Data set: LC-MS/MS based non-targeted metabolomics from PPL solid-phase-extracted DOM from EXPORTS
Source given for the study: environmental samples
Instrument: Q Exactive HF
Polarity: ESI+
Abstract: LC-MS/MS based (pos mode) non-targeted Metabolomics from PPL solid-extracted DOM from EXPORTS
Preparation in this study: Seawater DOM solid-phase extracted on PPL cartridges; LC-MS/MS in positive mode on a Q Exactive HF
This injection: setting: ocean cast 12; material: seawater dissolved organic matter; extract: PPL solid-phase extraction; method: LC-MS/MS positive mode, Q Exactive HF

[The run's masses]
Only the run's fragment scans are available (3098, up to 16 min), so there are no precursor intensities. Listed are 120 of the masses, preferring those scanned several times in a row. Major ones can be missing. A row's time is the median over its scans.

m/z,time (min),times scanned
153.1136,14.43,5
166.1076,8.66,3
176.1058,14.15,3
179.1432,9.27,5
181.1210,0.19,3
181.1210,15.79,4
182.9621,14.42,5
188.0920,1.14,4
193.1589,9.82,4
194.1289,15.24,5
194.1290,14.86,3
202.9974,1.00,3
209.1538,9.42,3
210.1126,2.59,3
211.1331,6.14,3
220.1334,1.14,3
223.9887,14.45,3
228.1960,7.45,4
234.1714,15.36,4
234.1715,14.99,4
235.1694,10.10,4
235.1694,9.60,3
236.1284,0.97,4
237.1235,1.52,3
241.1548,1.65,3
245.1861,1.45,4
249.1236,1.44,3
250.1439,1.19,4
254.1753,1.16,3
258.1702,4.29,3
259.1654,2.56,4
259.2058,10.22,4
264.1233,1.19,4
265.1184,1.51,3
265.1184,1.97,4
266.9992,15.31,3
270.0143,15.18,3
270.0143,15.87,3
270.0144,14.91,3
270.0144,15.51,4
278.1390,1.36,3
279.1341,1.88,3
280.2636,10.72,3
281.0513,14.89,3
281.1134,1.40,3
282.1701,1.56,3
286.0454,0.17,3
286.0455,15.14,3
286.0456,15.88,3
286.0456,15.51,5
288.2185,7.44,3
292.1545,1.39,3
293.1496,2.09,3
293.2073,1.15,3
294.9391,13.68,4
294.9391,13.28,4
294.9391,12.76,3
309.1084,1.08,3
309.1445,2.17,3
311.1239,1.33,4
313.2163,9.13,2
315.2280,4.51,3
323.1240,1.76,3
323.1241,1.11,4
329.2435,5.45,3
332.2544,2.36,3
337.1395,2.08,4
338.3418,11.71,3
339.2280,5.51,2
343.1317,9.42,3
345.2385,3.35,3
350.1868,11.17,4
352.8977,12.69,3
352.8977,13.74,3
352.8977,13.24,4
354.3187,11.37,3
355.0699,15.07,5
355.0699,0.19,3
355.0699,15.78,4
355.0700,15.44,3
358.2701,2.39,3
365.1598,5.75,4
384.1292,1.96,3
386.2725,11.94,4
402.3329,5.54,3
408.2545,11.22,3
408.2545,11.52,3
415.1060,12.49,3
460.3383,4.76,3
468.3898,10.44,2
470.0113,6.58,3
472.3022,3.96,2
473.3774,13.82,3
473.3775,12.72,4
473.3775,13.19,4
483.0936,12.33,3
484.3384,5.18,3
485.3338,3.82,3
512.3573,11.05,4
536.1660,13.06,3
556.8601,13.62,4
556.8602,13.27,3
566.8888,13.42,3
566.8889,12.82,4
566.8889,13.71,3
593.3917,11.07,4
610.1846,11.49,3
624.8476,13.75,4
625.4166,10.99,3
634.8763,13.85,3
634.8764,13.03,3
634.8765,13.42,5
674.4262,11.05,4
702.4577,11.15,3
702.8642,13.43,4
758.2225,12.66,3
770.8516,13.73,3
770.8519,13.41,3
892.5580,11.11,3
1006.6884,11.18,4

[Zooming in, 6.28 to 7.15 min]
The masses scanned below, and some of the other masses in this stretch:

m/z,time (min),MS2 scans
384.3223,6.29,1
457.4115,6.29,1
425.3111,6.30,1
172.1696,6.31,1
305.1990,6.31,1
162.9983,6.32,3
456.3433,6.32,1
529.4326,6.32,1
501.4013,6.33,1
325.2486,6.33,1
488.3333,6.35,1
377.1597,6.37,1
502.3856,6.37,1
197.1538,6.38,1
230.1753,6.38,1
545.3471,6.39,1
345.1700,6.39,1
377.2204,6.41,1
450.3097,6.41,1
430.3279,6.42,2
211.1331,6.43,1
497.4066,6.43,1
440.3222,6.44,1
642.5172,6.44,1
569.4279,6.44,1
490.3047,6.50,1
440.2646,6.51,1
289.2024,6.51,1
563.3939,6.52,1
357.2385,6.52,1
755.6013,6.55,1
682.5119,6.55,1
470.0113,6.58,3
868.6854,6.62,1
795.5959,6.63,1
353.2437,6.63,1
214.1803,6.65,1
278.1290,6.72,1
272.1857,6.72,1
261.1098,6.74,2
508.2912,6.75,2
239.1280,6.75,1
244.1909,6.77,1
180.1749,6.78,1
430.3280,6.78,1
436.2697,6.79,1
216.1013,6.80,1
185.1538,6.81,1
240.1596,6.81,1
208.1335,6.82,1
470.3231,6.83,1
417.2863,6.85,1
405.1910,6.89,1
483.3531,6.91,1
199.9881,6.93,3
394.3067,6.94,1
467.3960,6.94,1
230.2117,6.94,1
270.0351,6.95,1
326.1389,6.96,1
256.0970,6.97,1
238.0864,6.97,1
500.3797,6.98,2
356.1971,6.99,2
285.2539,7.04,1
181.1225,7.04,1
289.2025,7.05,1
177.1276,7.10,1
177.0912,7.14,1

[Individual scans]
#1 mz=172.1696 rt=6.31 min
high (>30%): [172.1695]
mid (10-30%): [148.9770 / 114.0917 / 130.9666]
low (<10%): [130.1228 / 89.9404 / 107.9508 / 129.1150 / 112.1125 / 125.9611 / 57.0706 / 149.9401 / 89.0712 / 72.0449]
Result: Best ion formula, uncertain: C10H22NO+.

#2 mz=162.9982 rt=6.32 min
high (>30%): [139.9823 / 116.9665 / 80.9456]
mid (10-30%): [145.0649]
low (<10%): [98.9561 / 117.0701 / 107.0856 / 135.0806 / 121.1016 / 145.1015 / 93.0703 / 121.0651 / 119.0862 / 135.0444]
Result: Likely inorganic or metal-containing ion. Confidence 0.80.

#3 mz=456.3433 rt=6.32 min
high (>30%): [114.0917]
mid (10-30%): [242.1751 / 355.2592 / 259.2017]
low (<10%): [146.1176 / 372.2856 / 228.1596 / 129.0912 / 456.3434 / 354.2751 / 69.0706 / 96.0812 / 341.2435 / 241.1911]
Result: C24H46N3O5+; most likely C24H45N3O5 as [M+H]+. No structure assigned. Confidence 0.98.
Assigned peaks: 456.3434 C24H46N3O5+ precursor; 259.2017 C13H27N2O3+; 242.1751 C13H24NO3+; 241.1911 C13H25N2O2+; 228.1596 C12H22NO3+; 146.1176 C7H16NO2+; 129.0912 C7H13O2+; 114.0917 C6H12NO+; 96.0812 C6H10N+; 69.0706 C5H9+

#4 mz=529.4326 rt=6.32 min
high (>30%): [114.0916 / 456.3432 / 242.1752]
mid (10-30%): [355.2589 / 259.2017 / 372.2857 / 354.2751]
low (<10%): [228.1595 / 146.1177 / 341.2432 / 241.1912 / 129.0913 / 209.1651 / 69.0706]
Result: Small ions: 146.1177 C7H16NO2+, 129.0913 C7H13O2+, 114.0916 C6H12NO+.

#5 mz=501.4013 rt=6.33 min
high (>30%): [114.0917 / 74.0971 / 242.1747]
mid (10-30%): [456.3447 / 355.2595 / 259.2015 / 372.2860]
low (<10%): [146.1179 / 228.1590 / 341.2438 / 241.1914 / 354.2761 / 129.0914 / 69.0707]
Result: Neutral losses: C2H7N to 456.3447. Small ions: 146.1179 C7H16NO2+, 129.0914 C7H13O2+, 114.0917 C6H12NO+, 74.0971 C4H12N+. Ranked ion formulas (unconfirmed): C26H53N4O5+ 0.36.

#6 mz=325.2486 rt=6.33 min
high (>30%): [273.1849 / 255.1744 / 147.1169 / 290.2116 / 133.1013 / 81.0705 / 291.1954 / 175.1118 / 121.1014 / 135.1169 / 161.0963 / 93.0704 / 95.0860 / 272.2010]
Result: C18H33N2O3+; most likely C18H32N2O3 as [M+H]+. No structure assigned. This scan alone may not settle the call. Confidence 0.82.
Assigned peaks: 290.2116 C18H28NO2+; 272.2010 C18H26NO+; 175.1118 C12H15O+; 161.0963 C11H13O+; 147.1169 C11H15+; 135.1169 C10H15+; 133.1013 C10H13+; 121.1014 C9H13+; 95.0860 C7H11+; 93.0704 C7H9+; 81.0705 C6H9+

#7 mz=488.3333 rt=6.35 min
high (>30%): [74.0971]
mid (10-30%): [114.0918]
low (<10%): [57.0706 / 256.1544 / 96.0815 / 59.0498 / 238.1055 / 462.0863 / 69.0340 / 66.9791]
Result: Small ions: 114.0918 C6H12NO+, 74.0971 C4H12N+. Ranked ion formulas (unconfirmed): C24H46N3O7+ 0.21.

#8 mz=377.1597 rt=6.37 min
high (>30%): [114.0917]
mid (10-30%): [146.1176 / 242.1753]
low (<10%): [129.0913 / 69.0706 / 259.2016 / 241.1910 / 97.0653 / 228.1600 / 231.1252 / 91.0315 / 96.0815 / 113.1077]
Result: Ion formula C20H25O7+; adduct and structure open. This scan alone may not settle the call. Some main peaks are unassigned, so the spectrum may be mixed.

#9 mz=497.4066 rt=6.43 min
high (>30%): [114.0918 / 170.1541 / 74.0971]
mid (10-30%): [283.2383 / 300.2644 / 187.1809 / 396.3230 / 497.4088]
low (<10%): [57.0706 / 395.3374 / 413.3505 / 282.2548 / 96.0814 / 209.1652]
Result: C27H53N4O4+; most likely C27H52N4O4 as [M+H]+. No structure assigned. Confidence 0.97.
Assigned peaks: 497.4088 C27H53N4O4+ precursor; 413.3505 C22H45N4O3+; 396.3230 C22H42N3O3+; 283.2383 C16H31N2O2+; 282.2548 C16H32N3O+; 209.1652 C12H21N2O+; 187.1809 C10H23N2O+; 170.1541 C10H20NO+; 114.0918 C6H12NO+; 96.0814 C6H10N+; 74.0971 C4H12N+; 57.0706 C4H9+

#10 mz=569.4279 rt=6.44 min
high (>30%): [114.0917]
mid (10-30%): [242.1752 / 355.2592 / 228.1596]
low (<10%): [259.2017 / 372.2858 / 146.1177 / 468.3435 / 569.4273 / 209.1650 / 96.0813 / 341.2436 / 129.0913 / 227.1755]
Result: C30H57N4O6+; most likely C30H56N4O6 as [M+H]+. No structure assigned. Confidence 0.99.
Chance of each structure for C30H56N4O6 [M+H]+: CCCCC(=O)NCCCCCC(=O)NCCCCCC(=O)NCCCCCC(=O)NCCCCCC(=O)OC (in silico) 0.14; something else 0.86
Assigned peaks: 569.4273 C30H57N4O6+ precursor; 259.2017 C13H27N2O3+; 242.1752 C13H24NO3+; 228.1596 C12H22NO3+; 227.1755 C12H23N2O2+; 209.1650 C12H21N2O+; 146.1177 C7H16NO2+; 129.0913 C7H13O2+; 114.0917 C6H12NO+; 96.0813 C6H10N+

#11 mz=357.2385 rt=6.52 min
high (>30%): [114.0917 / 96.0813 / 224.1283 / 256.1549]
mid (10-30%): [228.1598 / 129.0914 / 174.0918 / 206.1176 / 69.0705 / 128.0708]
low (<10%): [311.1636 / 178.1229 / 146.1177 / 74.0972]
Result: Ion formula C18H33N2O5+; adduct and structure open. Confidence 0.91.
Assigned peaks: 256.1549 C13H22NO4+; 228.1598 C12H22NO3+; 224.1283 C12H18NO3+; 178.1229 C11H16NO+; 174.0918 C11H12NO+; 146.1177 C7H16NO2+; 129.0914 C7H13O2+; 128.0708 C6H10NO2+; 114.0917 C6H12NO+; 96.0813 C6H10N+; 74.0972 C4H12N+; 69.0705 C5H9+

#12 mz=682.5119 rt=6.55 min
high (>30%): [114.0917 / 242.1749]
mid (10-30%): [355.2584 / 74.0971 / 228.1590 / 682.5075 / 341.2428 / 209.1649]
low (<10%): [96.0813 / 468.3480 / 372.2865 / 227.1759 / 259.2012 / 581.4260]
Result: C36H68N5O7+; most likely C36H67N5O7 as [M+H]+. No structure assigned. Confidence 0.95.
Assigned peaks: 682.5075 C36H68N5O7+ precursor; 372.2865 C19H38N3O4+; 355.2584 C17H33N5O3+•; 341.2428 C16H31N5O3+•; 227.1759 C12H23N2O2+; 209.1649 C12H21N2O+; 114.0917 C6H12NO+; 96.0813 C6H10N+; 74.0971 C4H12N+

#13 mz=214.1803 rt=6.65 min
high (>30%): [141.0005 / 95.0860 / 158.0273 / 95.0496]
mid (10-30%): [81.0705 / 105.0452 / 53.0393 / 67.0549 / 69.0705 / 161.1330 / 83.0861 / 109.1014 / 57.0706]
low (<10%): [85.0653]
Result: Ion formula C12H24NO2+; adduct and structure open. Confidence 0.91.
Assigned peaks: 161.1330 C12H17+; 109.1014 C8H13+; 95.0860 C7H11+; 95.0496 C6H7O+; 85.0653 C5H9O+; 83.0861 C6H11+; 81.0705 C6H9+; 69.0705 C5H9+; 67.0549 C5H7+; 57.0706 C4H9+; 53.0393 C4H5+

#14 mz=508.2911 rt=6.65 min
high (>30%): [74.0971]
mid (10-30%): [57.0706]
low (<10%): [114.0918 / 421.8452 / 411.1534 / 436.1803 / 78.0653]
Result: Best ion formula, uncertain: C27H42NO8+. This scan alone may not settle the call. Confidence 0.88.
Chance of each structure for C27H41NO8 [M+H]+: CCCCCC(=O)OC(Cc1ccc(OC(=O)C(C)C)c(OC(=O)C(C)C)c1)(NC(C)CC)C(=O)O 0.08; CCC(C)NC(Cc1ccc(OC(=O)C(C)C)c(OC(=O)C(C)C)c1)(OC(=O)CC(C)(C)C)C(=O)O 0.04; CCCC(=O)OC(Cc1ccc(OC(=O)C(C)CC)c(OC(=O)C(C)CC)c1)(NC(C)CC)C(=O)O 0.03; CCCC(=O)OC(Cc1ccc(OC(=O)CC(C)C)c(OC(=O)CC(C)C)c1)(NC(C)CC)C(=O)O 0.03; something else 0.82
Assigned peaks: 74.0971 C4H12N+; 57.0706 C4H9+

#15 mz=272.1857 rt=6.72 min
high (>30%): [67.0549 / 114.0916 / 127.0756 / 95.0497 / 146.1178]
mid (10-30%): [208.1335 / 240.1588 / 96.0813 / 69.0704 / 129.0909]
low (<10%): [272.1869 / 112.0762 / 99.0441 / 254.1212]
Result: C14H26NO4+; most likely C14H25NO4 as [M+H]+. No structure assigned. Confidence 0.88.
Assigned peaks: 272.1869 C14H26NO4+ precursor; 208.1335 C12H18NO2+; 146.1178 C7H16NO2+; 129.0909 C7H13O2+; 127.0756 C7H11O2+; 114.0916 C6H12NO+; 96.0813 C6H10N+; 95.0497 C6H7O+; 69.0704 C5H9+; 67.0549 C5H7+

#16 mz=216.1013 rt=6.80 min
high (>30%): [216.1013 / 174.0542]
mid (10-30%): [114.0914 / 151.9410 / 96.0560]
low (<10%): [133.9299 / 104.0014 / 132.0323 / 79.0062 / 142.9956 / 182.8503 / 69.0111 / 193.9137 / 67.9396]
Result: Ion formula C13H14NO2+; adduct and structure open. Possibly formed in the source.

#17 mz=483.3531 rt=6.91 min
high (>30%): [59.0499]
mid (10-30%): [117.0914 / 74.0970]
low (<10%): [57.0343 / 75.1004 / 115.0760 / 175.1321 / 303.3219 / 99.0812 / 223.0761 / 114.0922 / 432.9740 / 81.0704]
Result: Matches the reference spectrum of PPG (8). Formula C24H50O9, ion [M+H]+, structure CC(O)COC(C)COC(C)COC(C)COC(C)COC(C)COC(C)COC(C)CO.
Assigned peaks: 117.0914 C6H13O2+; 115.0760 C6H11O2+; 99.0812 C6H11O+; 59.0499 C3H7O+; 57.0343 C3H5O+

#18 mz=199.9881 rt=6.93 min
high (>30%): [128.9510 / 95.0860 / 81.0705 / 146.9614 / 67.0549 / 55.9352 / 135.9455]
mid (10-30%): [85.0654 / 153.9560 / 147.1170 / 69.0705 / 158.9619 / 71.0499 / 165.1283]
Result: Likely iron adduct ion: FeC5H8N2O3+. Confidence 0.97.

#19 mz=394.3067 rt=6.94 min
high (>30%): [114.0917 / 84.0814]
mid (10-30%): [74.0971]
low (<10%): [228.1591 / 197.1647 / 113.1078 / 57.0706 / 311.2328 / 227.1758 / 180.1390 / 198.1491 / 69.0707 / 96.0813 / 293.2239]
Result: Best formula C22H39N3O3 as [M+H]+; not identified further.
Assigned peaks: 197.1647 C11H21N2O+; 114.0917 C6H12NO+; 84.0814 C5H10N+; 74.0971 C4H12N+

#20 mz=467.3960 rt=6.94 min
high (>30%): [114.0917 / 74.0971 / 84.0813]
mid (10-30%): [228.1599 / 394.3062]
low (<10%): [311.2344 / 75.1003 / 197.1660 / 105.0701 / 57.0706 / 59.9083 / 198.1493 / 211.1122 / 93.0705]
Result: Ranked ion formulas (unconfirmed): C26H51N4O3+ 0.75. Top candidate: [M+H]+ of C26H50N4O3. Assuming C26H51N4O3+: peaks explained: 311.2344 C17H31N2O3+, 228.1599 C12H22NO3+, 211.1122 C15H15O+, 198.1493 C11H20NO2+, 197.1660 C11H21N2O+, 114.0917 C6H12NO+, 105.0701 C8H9+, 84.0813 C5H10N+, 74.0971 C4H12N+, 57.0706 C4H9+.

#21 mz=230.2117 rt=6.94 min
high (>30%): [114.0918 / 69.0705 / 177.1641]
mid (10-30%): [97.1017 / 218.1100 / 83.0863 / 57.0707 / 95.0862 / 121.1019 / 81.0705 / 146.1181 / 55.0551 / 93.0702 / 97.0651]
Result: Ion formula C13H28NO2+; adduct and structure open. Confidence 1.00.
Assigned peaks: 177.1641 C13H21+; 121.1019 C9H13+; 97.1017 C7H13+; 97.0651 C6H9O+; 95.0862 C7H11+; 93.0702 C7H9+; 83.0863 C6H11+; 81.0705 C6H9+; 69.0705 C5H9+; 57.0707 C4H9+; 55.0551 C4H7+

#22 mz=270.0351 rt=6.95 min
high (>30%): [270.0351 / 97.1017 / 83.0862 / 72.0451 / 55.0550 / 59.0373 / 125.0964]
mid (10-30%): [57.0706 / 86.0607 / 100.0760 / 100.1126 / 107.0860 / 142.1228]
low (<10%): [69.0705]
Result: Small ions: 72.0451 C3H6NO+, 69.0705 C5H9+, 57.0706 C4H9+.

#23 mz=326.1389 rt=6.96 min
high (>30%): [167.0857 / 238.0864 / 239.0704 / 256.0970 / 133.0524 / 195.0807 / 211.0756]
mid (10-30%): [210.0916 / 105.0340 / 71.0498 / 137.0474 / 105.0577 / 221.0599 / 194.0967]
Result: Ion formula C19H20NO4+; adduct and structure open. Confidence 0.99.
Assigned peaks: 256.0970 C15H14NO3+; 239.0704 C15H11O3+; 238.0864 C15H12NO2+; 221.0599 C15H9O2+; 211.0756 C14H11O2+; 210.0916 C14H12NO+; 195.0807 C14H11O+; 194.0967 C14H12N+; 167.0857 C13H11+; 137.0474 C7H7NO2+•; 133.0524 C8H7NO+•; 105.0577 C7H7N+•; 105.0340 C7H5O+; 71.0498 C4H7O+

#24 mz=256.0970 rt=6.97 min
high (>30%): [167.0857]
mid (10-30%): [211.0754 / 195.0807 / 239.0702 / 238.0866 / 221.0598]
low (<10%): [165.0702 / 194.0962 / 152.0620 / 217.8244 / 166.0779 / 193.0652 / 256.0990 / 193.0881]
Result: C15H14NO3+; most likely C15H13NO3 as [M+H]+. No structure assigned. Confidence 0.86.
Assigned peaks: 256.0990 C15H14NO3+ precursor; 239.0702 C15H11O3+; 238.0866 C15H12NO2+; 221.0598 C15H9O2+; 211.0754 C14H11O2+; 195.0807 C14H11O+; 194.0962 C14H12N+; 167.0857 C13H11+; 165.0702 C13H9+

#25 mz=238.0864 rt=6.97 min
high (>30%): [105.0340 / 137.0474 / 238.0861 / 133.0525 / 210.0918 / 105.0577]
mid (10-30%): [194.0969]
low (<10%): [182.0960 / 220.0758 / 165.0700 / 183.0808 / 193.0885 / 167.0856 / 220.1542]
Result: Ion formula C15H12NO2+; adduct and structure open. Confidence 1.00.
Assigned peaks: 238.0861 C15H12NO2+ precursor; 220.0758 C15H10NO+; 210.0918 C14H12NO+; 194.0969 C14H12N+; 183.0808 C13H11O+; 165.0700 C13H9+; 137.0474 C7H7NO2+•; 133.0525 C8H7NO+•; 105.0577 C7H7N+•; 105.0340 C7H5O+

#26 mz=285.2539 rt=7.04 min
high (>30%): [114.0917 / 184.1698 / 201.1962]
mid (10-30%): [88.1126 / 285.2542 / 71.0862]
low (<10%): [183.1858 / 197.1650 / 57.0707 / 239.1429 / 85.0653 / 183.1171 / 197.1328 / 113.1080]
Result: C16H33N2O2+; most likely C16H32N2O2 as [M+H]+. No structure assigned. Confidence 0.98.
Chance of each structure for C16H32N2O2 [M+H]+: CCCCCNC(=O)CCCCCNC(=O)CCCC (in silico) 0.10; something else 0.90
Assigned peaks: 285.2542 C16H33N2O2+ precursor; 201.1962 C11H25N2O+; 197.1650 C11H21N2O+; 184.1698 C11H22NO+; 183.1858 C11H23N2+; 114.0917 C6H12NO+; 88.1126 C5H14N+; 71.0862 C5H11+; 57.0707 C4H9+

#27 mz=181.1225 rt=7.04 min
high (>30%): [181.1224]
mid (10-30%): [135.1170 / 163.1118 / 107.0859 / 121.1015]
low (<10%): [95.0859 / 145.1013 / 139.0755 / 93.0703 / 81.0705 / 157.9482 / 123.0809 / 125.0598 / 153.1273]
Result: Likely Dihydroactinidiolide, CC1(C)CCCC2(C)OC(=O)C=C12 (C11H16O2, [M+H]+). Confidence 0.84.
Chance of each structure for C11H16O2 [M+H]+: Dihydroactinidiolide, CC1(C)CCCC2(C)OC(=O)C=C12 0.84; something else 0.16
Assigned peaks: 181.1224 C11H17O2+ precursor; 163.1118 C11H15O+; 153.1273 C10H17O+; 145.1013 C11H13+; 139.0755 C8H11O2+; 135.1170 C10H15+; 125.0598 C7H9O2+; 123.0809 C8H11O+; 121.1015 C9H13+; 107.0859 C8H11+; 95.0859 C7H11+; 93.0703 C7H9+; 81.0705 C6H9+

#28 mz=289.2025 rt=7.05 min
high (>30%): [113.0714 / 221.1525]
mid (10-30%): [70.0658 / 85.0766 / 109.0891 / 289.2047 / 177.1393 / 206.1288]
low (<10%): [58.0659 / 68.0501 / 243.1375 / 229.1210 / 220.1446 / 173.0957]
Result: Small ions: 113.0714 C5H9N2O+, 85.0766 C4H9N2+, 70.0658 C4H8N+. Ranked ion formulas (unconfirmed): C16H25N4O+ 0.45.

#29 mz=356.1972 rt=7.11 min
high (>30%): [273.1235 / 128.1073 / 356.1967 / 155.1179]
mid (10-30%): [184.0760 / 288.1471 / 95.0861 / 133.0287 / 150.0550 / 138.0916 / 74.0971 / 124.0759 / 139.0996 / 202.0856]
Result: Best ion formula, uncertain: C20H26N3O3+. Confidence 0.53.
Assigned peaks: 356.1967 C20H26N3O3+ precursor; 288.1471 C16H20N2O3+•; 273.1235 C15H17N2O3+; 184.0760 C12H10NO+; 155.1179 C8H15N2O+; 150.0550 C8H8NO2+; 138.0916 C8H12NO+; 133.0287 C8H5O2+; 128.1073 C7H14NO+; 124.0759 C7H10NO+; 95.0861 C7H11+; 74.0971 C4H12N+

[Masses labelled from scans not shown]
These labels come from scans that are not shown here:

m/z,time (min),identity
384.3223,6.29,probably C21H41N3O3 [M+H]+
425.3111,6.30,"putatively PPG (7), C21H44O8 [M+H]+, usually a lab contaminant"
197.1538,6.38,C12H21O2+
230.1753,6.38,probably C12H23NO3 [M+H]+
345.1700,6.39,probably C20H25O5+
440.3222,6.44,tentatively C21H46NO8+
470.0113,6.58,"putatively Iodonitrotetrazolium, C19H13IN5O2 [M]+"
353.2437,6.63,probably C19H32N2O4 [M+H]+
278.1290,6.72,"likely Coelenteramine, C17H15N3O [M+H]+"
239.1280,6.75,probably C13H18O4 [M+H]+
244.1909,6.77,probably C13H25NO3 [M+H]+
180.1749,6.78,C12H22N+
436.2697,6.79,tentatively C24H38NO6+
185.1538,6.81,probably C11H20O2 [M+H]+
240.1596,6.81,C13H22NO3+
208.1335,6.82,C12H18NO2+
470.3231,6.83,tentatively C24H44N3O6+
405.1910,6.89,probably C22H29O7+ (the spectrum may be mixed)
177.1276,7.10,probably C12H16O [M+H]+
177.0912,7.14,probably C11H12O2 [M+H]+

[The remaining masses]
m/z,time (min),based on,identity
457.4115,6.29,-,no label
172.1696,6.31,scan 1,tentatively C10H22NO+
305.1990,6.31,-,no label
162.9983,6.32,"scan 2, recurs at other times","probably an inorganic or metal-containing ion (perhaps background, or a peak's tail)"
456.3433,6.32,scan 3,probably C24H45N3O5 [M+H]+
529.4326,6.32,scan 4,no label
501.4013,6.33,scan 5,no label
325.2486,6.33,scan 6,probably C18H32N2O3 [M+H]+
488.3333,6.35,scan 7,no label
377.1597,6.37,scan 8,probably C20H25O7+ (the spectrum may be mixed)
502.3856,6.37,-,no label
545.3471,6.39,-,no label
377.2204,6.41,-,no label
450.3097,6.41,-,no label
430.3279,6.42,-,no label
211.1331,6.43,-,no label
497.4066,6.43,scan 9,probably C27H52N4O4 [M+H]+
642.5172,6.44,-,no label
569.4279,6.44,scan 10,probably C30H56N4O6 [M+H]+
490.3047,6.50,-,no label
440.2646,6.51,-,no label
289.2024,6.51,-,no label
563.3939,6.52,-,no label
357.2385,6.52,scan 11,C18H33N2O5+
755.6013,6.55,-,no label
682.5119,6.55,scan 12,probably C36H67N5O7 [M+H]+
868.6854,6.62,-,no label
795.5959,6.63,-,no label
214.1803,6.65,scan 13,C12H24NO2+
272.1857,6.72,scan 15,probably C14H25NO4 [M+H]+
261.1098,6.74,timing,probably [M+Na]+ of the molecule that gives 239.1280 (C13H18O4)
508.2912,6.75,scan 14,tentatively C27H42NO8+
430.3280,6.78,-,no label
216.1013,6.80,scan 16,probably C13H14NO2+
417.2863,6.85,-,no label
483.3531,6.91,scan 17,"putatively PPG (8), C24H50O9 [M+H]+, usually a lab contaminant"
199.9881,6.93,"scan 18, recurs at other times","probably an iron adduct ion (perhaps background, or a peak's tail)"
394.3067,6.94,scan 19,probably C22H39N3O3 [M+H]+
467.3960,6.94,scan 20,no label
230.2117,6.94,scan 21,C13H28NO2+
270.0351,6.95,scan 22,no label
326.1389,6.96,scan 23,C19H20NO4+
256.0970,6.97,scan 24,probably C15H13NO3 [M+H]+
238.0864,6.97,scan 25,C15H12NO2+
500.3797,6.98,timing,"probably [M+NH4]+ of the molecule that gives 483.3531 (putatively PPG (8)), usually a lab contaminant"
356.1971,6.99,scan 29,tentatively C20H26N3O3+
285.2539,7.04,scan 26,probably C16H32N2O2 [M+H]+
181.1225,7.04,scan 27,"likely Dihydroactinidiolide, C11H16O2 [M+H]+"
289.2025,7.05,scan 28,no label

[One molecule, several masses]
- At 6.75 min, 2 masses probably come from one molecule, C13H18O4: 239.1280 [M+H]+ and 261.1098 [M+Na]+.
- At 6.91 min, 2 masses probably come from one molecule, putatively PPG (8) (C24H50O9), usually a lab contaminant: 483.3531 [M+H]+ and 500.3797 [M+NH4]+.